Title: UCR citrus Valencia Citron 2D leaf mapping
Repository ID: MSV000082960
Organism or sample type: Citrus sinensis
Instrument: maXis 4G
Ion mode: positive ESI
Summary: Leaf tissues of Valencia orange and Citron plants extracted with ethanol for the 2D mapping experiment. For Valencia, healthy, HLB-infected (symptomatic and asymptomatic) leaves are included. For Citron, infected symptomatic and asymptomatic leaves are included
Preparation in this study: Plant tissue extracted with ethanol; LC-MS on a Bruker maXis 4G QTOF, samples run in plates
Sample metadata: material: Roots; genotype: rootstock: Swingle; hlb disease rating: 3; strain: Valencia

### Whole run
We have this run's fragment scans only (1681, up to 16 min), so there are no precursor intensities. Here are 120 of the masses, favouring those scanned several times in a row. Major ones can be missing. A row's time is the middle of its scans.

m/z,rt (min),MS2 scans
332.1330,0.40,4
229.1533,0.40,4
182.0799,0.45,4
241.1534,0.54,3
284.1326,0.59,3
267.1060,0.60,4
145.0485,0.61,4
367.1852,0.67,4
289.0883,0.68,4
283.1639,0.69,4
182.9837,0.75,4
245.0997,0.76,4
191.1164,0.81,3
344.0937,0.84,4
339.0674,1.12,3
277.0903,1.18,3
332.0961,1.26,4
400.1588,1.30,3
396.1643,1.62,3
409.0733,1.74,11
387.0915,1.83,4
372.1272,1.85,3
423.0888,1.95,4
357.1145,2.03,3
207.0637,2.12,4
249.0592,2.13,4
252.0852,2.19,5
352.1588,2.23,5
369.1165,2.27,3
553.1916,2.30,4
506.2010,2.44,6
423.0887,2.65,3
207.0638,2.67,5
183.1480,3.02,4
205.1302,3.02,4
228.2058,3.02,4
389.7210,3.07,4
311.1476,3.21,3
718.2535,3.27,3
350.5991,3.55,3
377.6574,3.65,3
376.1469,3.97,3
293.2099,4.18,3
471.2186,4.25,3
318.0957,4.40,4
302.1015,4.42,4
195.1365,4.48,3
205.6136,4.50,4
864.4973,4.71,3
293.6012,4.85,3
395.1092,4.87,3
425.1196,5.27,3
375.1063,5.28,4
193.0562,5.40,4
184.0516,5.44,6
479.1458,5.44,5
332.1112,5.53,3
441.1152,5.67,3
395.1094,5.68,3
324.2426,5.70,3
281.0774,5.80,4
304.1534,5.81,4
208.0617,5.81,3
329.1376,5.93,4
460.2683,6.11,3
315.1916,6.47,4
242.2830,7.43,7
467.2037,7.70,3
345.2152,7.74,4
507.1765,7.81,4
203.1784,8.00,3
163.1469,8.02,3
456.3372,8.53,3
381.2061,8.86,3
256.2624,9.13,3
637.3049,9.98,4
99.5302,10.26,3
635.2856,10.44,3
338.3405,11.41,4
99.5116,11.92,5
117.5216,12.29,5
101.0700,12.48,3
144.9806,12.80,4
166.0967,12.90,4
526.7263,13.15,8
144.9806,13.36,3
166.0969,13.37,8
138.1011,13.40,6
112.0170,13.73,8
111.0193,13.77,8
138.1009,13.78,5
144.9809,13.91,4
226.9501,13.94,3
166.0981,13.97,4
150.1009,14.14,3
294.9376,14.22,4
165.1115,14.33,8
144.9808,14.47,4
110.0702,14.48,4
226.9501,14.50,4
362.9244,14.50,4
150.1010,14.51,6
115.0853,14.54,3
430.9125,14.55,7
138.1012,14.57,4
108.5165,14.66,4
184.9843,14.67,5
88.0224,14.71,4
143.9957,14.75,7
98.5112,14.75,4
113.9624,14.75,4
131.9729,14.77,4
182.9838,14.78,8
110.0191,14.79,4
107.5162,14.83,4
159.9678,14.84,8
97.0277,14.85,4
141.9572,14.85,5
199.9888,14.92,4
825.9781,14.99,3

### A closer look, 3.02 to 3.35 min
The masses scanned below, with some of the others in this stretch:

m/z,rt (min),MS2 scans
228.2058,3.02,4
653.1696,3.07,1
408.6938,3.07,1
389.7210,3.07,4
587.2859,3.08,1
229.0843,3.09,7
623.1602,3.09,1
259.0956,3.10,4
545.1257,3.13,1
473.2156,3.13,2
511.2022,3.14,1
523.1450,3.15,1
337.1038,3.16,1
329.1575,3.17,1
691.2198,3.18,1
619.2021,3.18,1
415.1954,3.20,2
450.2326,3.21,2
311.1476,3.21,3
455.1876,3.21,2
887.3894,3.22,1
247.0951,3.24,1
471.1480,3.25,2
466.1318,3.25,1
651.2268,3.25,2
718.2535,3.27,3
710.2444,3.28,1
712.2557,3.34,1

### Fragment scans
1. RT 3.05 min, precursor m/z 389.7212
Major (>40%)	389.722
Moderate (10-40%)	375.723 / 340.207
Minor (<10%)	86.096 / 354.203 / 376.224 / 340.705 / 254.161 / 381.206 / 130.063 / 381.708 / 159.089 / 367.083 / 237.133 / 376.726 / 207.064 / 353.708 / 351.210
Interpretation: Fragments with one fitting formula: 86.096 C5H12N+.

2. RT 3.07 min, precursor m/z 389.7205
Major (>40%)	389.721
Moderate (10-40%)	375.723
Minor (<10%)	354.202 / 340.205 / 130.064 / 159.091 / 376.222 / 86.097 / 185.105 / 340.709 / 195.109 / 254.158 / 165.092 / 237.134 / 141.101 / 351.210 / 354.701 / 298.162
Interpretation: Fragments with one fitting formula: 86.097 C5H12N+.

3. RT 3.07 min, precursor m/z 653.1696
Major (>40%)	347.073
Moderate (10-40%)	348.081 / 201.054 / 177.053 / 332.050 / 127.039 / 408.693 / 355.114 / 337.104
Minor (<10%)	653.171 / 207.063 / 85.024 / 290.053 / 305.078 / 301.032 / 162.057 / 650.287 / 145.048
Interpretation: Tentative composition C29H33O17+. Estimated probability 0.59.
Peak assignments:
- 653.171 precursor
- 355.114 C20H19O6+
- 347.073 C17H15O8+
- 337.104 C20H17O5+
- 305.078 C19H13O4+
- 301.032 C15H9O7+
- 207.063 C11H11O4+
- 201.054 C12H9O3+
- 177.053 C10H9O3+
- 145.048 C6H9O4+
- 127.039 C6H7O3+

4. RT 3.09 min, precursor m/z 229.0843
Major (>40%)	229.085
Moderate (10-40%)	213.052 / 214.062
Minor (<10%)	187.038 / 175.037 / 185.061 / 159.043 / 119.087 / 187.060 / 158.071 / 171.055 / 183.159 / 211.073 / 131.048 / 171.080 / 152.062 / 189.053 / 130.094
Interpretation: Composition C14H13O3+; not identified further. A better scan would help confirm this. Estimated probability 0.93.
Ranked candidates for C14H12O3 [M+H]+:
- angenomalin, C=C(C)C1Cc2c(ccc3ccc(=O)oc23)O1, p=9%
- Seselin, CC1(C)C=Cc2c(ccc3ccc(=O)oc23)O1, p=8%
- 2-prop-1-en-2-yl-2,3-dihydrofuro[2,3-g]chromen-6-one, C=C(C)C1Cc2cc3oc(=O)ccc3cc2O1, p=6%
- none of these, p=77%
Peak assignments:
- 229.085 precursor
- 213.052 C13H9O3+ (loss of CH4)
- 211.073 C14H11O2+ (loss of H2O)
- 189.053 C11H9O3+ (loss of C3H4)
- 187.038 C11H7O3+ (loss of C3H6)
- 175.037 C10H7O3+ (loss of C4H6)
- 171.080 C12H11O+ (loss of C2H2O2)
- 159.043 C10H7O2+ (loss of C4H6O)
- 131.048 C9H7O+ (loss of C5H6O2)

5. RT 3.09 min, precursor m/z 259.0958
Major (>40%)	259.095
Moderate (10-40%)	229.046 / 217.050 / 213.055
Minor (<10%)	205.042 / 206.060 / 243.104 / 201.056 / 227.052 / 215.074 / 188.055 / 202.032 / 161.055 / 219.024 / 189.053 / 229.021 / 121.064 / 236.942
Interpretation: C15H15O4+; most likely C15H14O4 as [M+H]+. No structure assigned. Estimated probability 0.71.
Peak assignments:
- 259.095 precursor
- 229.046 C13H9O4+ (loss of C2H6)
- 217.050 C12H9O4+ (loss of C3H6)
- 213.055 C13H9O3+ (loss of C2H6O)
- 189.053 C11H9O3+ (loss of C4H6O)
- 121.064 C8H9O+ (loss of C7H6O3)

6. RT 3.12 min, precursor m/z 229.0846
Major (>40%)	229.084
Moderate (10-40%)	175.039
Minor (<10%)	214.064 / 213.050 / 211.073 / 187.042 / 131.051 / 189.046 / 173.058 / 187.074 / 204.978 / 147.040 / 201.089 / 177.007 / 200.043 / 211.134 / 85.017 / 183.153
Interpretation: Composition C14H13O3+; not identified further. A better scan would help confirm this.

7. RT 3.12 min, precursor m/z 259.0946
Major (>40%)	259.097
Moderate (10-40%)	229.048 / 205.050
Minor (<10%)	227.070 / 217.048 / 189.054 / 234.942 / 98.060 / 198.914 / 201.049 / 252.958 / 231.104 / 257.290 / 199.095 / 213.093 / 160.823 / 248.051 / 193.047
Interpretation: Tentative composition C15H15O4+. Estimated probability 0.68.
Peak assignments:
- 259.097 precursor
- 229.048 C13H9O4+ (loss of C2H6)
- 227.070 C14H11O3+ (loss of CH4O)
- 217.048 C12H9O4+ (loss of C3H6)
- 205.050 C11H9O4+ (loss of C4H6)
- 193.047 C10H9O4+ (loss of C5H6)
- 189.054 C11H9O3+ (loss of C4H6O)

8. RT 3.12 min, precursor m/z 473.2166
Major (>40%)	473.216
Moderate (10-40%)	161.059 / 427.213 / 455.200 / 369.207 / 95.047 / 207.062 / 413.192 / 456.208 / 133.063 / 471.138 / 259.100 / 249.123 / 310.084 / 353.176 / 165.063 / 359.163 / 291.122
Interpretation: Tentative composition C26H33O8+. Estimated probability 0.61.
Ranked candidates for C26H32O8 [M+H]+:
- CC1(C)OC2CC(=O)OCC23C1CC(O)C1(C)C3CCC2(C)C(c3ccoc3)OC(=O)C3OC321, p=15%
- Isoobacunoic acid, CC1(C)OC(CC(=O)O)C2(C)C1CC(=O)C1(C)C2CCC2(C)C(c3ccoc3)OC(=O)C3OC321, p=5%
- none of these, p=80%
Peak assignments:
- 473.216 precursor
- 455.200 C26H31O7+ (loss of H2O)
- 413.192 C24H29O6+ (loss of C2H4O2)
- 359.163 C24H23O3+
- 291.122 C16H19O5+ (loss of C10H14O3)
- 207.062 C11H11O4+
- 161.059 C10H9O2+
- 133.063 C9H9O+
- 95.047 C6H7O+

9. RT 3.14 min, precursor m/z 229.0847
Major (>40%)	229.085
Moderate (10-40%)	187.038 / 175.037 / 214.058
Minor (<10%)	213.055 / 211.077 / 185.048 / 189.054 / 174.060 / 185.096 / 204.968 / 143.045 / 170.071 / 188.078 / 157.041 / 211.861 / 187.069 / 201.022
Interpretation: Tentative composition C14H13O3+. Possibly formed in the source.

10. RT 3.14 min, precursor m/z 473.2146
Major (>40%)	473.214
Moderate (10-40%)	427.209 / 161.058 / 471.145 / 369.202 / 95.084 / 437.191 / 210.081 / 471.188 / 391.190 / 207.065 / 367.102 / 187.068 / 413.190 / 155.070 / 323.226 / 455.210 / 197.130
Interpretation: Tentative composition C26H33O8+. A better scan would help confirm this.

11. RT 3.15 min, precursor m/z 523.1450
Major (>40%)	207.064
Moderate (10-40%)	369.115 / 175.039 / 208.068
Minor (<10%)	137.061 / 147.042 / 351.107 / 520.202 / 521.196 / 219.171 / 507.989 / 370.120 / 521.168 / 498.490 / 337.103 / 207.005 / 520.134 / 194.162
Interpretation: C24H27O13+; most likely C24H26O13 as [M+H]+. No structure assigned. Estimated probability 0.93. Likely class: Organooxygen compounds.
Peak assignments:
- 369.115 C17H21O9+ (loss of C7H6O4)
- 351.107 C17H19O8+ (loss of C7H8O5)
- 207.064 C11H11O4+
- 175.039 C10H7O3+
- 147.042 C9H7O2+

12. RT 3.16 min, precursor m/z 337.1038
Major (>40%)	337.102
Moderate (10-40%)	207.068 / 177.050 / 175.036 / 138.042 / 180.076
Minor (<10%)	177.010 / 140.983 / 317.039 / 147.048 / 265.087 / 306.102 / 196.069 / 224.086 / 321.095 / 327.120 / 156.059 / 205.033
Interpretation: Tentative composition C20H17O5+. A better scan would help confirm this.

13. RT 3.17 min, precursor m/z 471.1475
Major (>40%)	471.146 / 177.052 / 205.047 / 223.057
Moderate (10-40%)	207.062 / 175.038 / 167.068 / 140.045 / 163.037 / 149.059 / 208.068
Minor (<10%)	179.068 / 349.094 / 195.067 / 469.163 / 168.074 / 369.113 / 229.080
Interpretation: C21H27O12+; most likely C21H26O12 as [M+H]+. No structure assigned. Estimated probability 0.74.
Ranked candidates for C21H26O12 [M+H]+:
- COc1cc(C=CC(=O)OCC2OC(OC3COC(=O)C3)C(O)C(O)C2O)cc(OC)c1O (in silico), p=13%
- none of these, p=87%
Peak assignments:
- 471.146 precursor
- 369.113 C17H21O9+ (loss of C4H6O3)
- 223.057 C11H11O5+
- 205.047 C11H9O4+
- 179.068 C10H11O3+
- 177.052 C10H9O3+
- 175.038 C10H7O3+
- 167.068 C9H11O3+
- 163.037 C9H7O3+
- 149.059 C9H9O2+

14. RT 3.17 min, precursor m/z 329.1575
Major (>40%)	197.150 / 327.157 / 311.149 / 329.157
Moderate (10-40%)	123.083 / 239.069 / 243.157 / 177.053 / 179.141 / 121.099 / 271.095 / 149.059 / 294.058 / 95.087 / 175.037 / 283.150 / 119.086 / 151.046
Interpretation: Losses from the precursor: CH2O2 to 283.150, C3H2O3 to 243.157. Fragments with one fitting formula: 119.086 C9H11+.

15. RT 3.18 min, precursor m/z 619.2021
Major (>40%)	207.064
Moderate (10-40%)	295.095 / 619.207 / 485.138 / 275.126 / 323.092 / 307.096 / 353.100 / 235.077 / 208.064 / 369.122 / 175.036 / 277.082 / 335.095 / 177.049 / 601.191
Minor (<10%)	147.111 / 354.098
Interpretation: Tentative composition C30H35O14+. Estimated probability 0.57.
Peak assignments:
- 601.191 C30H33O13+ (loss of H2O)
- 485.138 C25H25O10+ (loss of C5H10O4)
- 353.100 C20H17O6+
- 335.095 C13H19O10+
- 307.096 C19H15O4+
- 295.095 C18H15O4+
- 277.082 C18H13O3+
- 275.126 C16H19O4+
- 207.064 C11H11O4+

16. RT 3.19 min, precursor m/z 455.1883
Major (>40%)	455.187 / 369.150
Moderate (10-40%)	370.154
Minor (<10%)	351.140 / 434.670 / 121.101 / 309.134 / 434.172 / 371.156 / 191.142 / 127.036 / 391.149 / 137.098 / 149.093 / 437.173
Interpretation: Tentative composition C20H32NaO10+. Estimated probability 0.69.
Peak assignments:
- 455.187 precursor
- 309.134 C16H21O6+
- 121.101 C9H13+

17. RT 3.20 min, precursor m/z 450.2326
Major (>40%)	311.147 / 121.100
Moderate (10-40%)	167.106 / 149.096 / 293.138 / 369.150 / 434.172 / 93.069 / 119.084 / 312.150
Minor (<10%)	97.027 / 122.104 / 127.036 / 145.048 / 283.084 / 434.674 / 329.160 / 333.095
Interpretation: C20H36NO10+; most likely C20H32O10 as [M+NH4]+. No structure assigned. Estimated probability 0.96.
Ranked candidates for C20H32O10 [M+NH4]+:
- C=CC(C)(O)CCC=C(C)C(=O)OCC1OC(OC(C)(C)C(=O)O)C(O)C(O)C1O, p=21%
- none of these, p=79%
Peak assignments:
- 369.150 C18H25O8+
- 167.106 C10H15O2+
- 149.096 C10H13O+
- 145.048 C6H9O4+
- 121.100 C9H13+
- 119.084 C9H11+
- 97.027 C5H5O2+
- 93.069 C7H9+

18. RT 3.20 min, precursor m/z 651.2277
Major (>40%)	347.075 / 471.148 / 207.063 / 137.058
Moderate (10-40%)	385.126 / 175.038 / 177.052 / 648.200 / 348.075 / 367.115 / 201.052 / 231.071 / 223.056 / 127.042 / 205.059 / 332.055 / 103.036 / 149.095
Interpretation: Tentative composition C31H39O15+. Estimated probability 0.60.
Ranked candidates for C31H38O15 [M+H]+:
- COc1cc(C2Oc3c(OC)cc(C=CC(=O)OCC4OC(OC(C)(C)C(=O)O)C(O)C(O)C4O)cc3C2CO)cc(OC)c1O (in silico), p=10%
- none of these, p=90%
Peak assignments:
- 471.148 C21H27O12+ (loss of C10H12O3)
- 385.126 C21H21O7+
- 367.115 C21H19O6+
- 347.075 C17H15O8+
- 231.071 C6H15O9+
- 207.063 C11H11O4+
- 201.052 C12H9O3+
- 177.052 C10H9O3+
- 175.038 C10H7O3+
- 149.095 C10H13O+
- 137.058 C8H9O2+

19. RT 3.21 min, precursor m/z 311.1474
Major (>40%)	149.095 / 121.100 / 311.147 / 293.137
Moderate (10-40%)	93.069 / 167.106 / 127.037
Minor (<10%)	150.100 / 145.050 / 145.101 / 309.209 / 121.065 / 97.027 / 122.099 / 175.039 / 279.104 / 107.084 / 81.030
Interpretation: Composition C16H23O6+; not identified further. Estimated probability 1.00.
Peak assignments:
- 311.147 precursor
- 293.137 C16H21O5+ (loss of H2O)
- 167.106 C10H15O2+ (loss of C6H8O4)
- 149.095 C10H13O+ (loss of C6H10O5)
- 145.101 C11H13+ (loss of C5H10O6)
- 127.037 C6H7O3+ (loss of C10H16O3)
- 121.100 C9H13+ (loss of C7H10O6)
- 121.065 C8H9O+ (loss of C8H14O5)
- 107.084 C8H11+
- 97.027 C5H5O2+
- 93.069 C7H9+

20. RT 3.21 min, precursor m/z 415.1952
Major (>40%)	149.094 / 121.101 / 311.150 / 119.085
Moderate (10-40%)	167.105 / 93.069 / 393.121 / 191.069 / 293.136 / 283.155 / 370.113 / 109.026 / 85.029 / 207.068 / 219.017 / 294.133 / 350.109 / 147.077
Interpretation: Comes out with scan 17, and together they fit one molecule, C20H32O10, as [M+NH4]+ there and [M+H-H2O]+ here. That would make the ion C20H31O9+.
Peak assignments:
- 311.150 C16H23O6+ (loss of C4H8O3)
- 293.136 C16H21O5+ (loss of C4H10O4)
- 283.155 C15H23O5+ (loss of C5H8O4)
- 191.069 C11H11O3+
- 167.105 C10H15O2+
- 121.101 C9H13+
- 119.085 C9H11+
- 109.026 C6H5O2+
- 93.069 C7H9+
- 85.029 C4H5O2+

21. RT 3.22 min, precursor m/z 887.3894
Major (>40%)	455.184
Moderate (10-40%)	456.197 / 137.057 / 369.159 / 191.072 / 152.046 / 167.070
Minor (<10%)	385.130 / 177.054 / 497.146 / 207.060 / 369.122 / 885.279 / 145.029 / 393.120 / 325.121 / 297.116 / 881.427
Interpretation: Comes out with scan 17, and together they fit one molecule, C20H32O10, as [M+NH4]+ there and [2M+Na]+ here. The ion is then C40H64NaO20+.
Peak assignments:
- 297.116 C11H21O9+
- 207.060 C9H12NaO4+
- 177.054 C10H9O3+
- 167.070 C9H11O3+
- 137.057 C6H10NaO2+

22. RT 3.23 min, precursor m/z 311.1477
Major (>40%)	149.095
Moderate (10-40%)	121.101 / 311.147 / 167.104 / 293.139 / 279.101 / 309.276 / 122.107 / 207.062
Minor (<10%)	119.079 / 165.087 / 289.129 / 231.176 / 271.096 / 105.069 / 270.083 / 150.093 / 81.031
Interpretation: Tentative composition C16H23O6+. Estimated probability 0.61.
Peak assignments:
- 311.147 precursor
- 293.139 C16H21O5+ (loss of H2O)
- 167.104 C10H15O2+ (loss of C6H8O4)
- 149.095 C10H13O+ (loss of C6H10O5)
- 121.101 C9H13+ (loss of C7H10O6)
- 105.069 C8H9+

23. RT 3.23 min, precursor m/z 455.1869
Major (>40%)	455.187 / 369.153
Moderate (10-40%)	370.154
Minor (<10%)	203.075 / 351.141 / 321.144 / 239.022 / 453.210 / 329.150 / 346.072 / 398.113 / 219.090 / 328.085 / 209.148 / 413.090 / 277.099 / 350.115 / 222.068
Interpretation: Appears at about the same time as scan 17, and together they fit one molecule, C20H32O10, as [M+NH4]+ there and [M+Na]+ here. That would make the ion C20H32NaO10+.
Peak assignments:
- 455.187 precursor
- 369.153 C18H25O8+
- 209.148 C11H22NaO2+

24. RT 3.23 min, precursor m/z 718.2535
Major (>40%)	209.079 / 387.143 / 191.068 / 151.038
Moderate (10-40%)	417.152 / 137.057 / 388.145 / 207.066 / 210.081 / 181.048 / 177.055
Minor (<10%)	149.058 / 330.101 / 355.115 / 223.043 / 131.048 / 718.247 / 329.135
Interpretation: Tentative formulas, best first: C29H45NNaO18+ 0.08.

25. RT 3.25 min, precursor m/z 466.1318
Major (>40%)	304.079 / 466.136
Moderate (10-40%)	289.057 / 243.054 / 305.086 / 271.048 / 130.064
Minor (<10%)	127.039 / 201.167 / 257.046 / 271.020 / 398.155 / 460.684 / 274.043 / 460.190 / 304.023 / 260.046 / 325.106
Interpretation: C21H24NO11+; most likely C21H23NO11 as [M+H]+. No structure assigned. A better scan would help confirm this. Estimated probability 0.84.
Peak assignments:
- 466.136 precursor
- 325.106 C19H17O5+ (loss of C2H7NO6)
- 304.079 C15H14NO6+ (loss of C6H10O5)
- 130.064 C9H8N+
- 127.039 C6H7O3+

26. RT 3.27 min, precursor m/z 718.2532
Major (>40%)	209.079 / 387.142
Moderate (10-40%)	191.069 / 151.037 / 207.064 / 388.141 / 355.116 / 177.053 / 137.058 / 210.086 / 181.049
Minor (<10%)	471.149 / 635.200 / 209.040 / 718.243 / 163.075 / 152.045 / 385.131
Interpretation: Tentative formulas, best first: C31H44NO18+ 0.23; C29H45NNaO18+ 0.22.

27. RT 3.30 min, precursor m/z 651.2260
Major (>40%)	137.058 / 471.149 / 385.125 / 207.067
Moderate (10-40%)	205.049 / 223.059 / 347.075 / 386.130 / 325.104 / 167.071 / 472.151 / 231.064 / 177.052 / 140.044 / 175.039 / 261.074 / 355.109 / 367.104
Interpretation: Tentative composition C31H39O15+. Estimated probability 0.60.
Ranked candidates for C31H38O15 [M+H]+:
- COc1cc(C2Oc3c(OC)cc(C=CC(=O)OCC4OC(OC(C)(C)C(=O)O)C(O)C(O)C4O)cc3C2CO)cc(OC)c1O (in silico), p=10%
- none of these, p=90%
Peak assignments:
- 471.149 C21H27O12+ (loss of C10H12O3)
- 385.125 C21H21O7+
- 367.104 C10H23O14+
- 355.109 C27H15O+
- 347.075 C17H15O8+
- 325.104 C19H17O5+
- 261.074 C14H13O5+
- 231.064 C13H11O4+
- 223.059 C11H11O5+
- 205.049 C11H9O4+
- 177.052 C10H9O3+
- 175.039 C10H7O3+
- 137.058 C8H9O2+

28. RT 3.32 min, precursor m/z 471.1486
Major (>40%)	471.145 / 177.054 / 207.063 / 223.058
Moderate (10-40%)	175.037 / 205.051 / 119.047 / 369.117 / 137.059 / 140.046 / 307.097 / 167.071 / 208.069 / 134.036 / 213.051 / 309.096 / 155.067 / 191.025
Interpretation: Tentative composition C21H27O12+. Estimated probability 0.57.
Peak assignments:
- 471.145 precursor
- 369.117 C17H21O9+ (loss of C4H6O3)
- 309.096 C15H17O7+ (loss of C6H10O5)
- 223.058 C11H11O5+
- 207.063 C11H11O4+
- 177.054 C10H9O3+
- 175.037 C10H7O3+
- 137.059 C8H9O2+
- 119.047 C8H7O+

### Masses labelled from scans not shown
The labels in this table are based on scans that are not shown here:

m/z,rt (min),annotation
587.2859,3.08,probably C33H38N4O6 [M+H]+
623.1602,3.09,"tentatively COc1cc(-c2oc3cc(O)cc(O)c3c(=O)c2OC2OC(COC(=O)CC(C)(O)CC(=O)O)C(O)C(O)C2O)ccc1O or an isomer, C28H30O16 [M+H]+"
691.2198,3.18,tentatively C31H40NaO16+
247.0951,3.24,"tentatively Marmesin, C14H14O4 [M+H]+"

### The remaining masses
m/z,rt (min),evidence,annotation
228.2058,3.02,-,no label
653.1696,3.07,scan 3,tentatively C29H33O17+
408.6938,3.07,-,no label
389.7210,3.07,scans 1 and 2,no label
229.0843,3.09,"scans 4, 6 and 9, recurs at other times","probably C14H13O3+ (perhaps background, or a peak's tail)"
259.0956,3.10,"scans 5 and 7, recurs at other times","probably C15H14O4 [M+H]+ (perhaps background, or a peak's tail)"
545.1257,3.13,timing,probably [M+Na]+ of the molecule that gives 523.1450 (C24H26O13)
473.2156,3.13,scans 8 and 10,tentatively C26H33O8+
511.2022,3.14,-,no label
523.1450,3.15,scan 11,probably C24H26O13 [M+H]+
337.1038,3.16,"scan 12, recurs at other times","tentatively C20H17O5+ (perhaps background, or a peak's tail)"
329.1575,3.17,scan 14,no label
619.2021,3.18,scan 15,tentatively C30H35O14+
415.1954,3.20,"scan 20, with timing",probably [M+H-H2O]+ of the molecule that gives 450.2326 (C20H32O10)
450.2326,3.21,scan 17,probably C20H32O10 [M+NH4]+
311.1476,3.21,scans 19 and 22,C16H23O6+
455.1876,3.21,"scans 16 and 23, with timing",probably [M+Na]+ of the molecule that gives 450.2326 (C20H32O10)
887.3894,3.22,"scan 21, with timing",probably [2M+Na]+ of the molecule that gives 450.2326 (C20H32O10)
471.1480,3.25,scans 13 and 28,probably C21H26O12 [M+H]+
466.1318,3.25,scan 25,probably C21H23NO11 [M+H]+
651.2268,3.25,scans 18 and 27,tentatively C31H39O15+
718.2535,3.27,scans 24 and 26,no label
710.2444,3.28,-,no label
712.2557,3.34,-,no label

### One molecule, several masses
- At 3.15 min, 2 masses probably come from one molecule, C24H26O13: 523.1450 [M+H]+ and 545.1257 [M+Na]+.
- At 3.21 min, 4 masses probably come from one molecule, C20H32O10: 450.2326 [M+NH4]+, 455.1876 [M+Na]+, 415.1954 [M+H-H2O]+ and 887.3894 [2M+Na]+.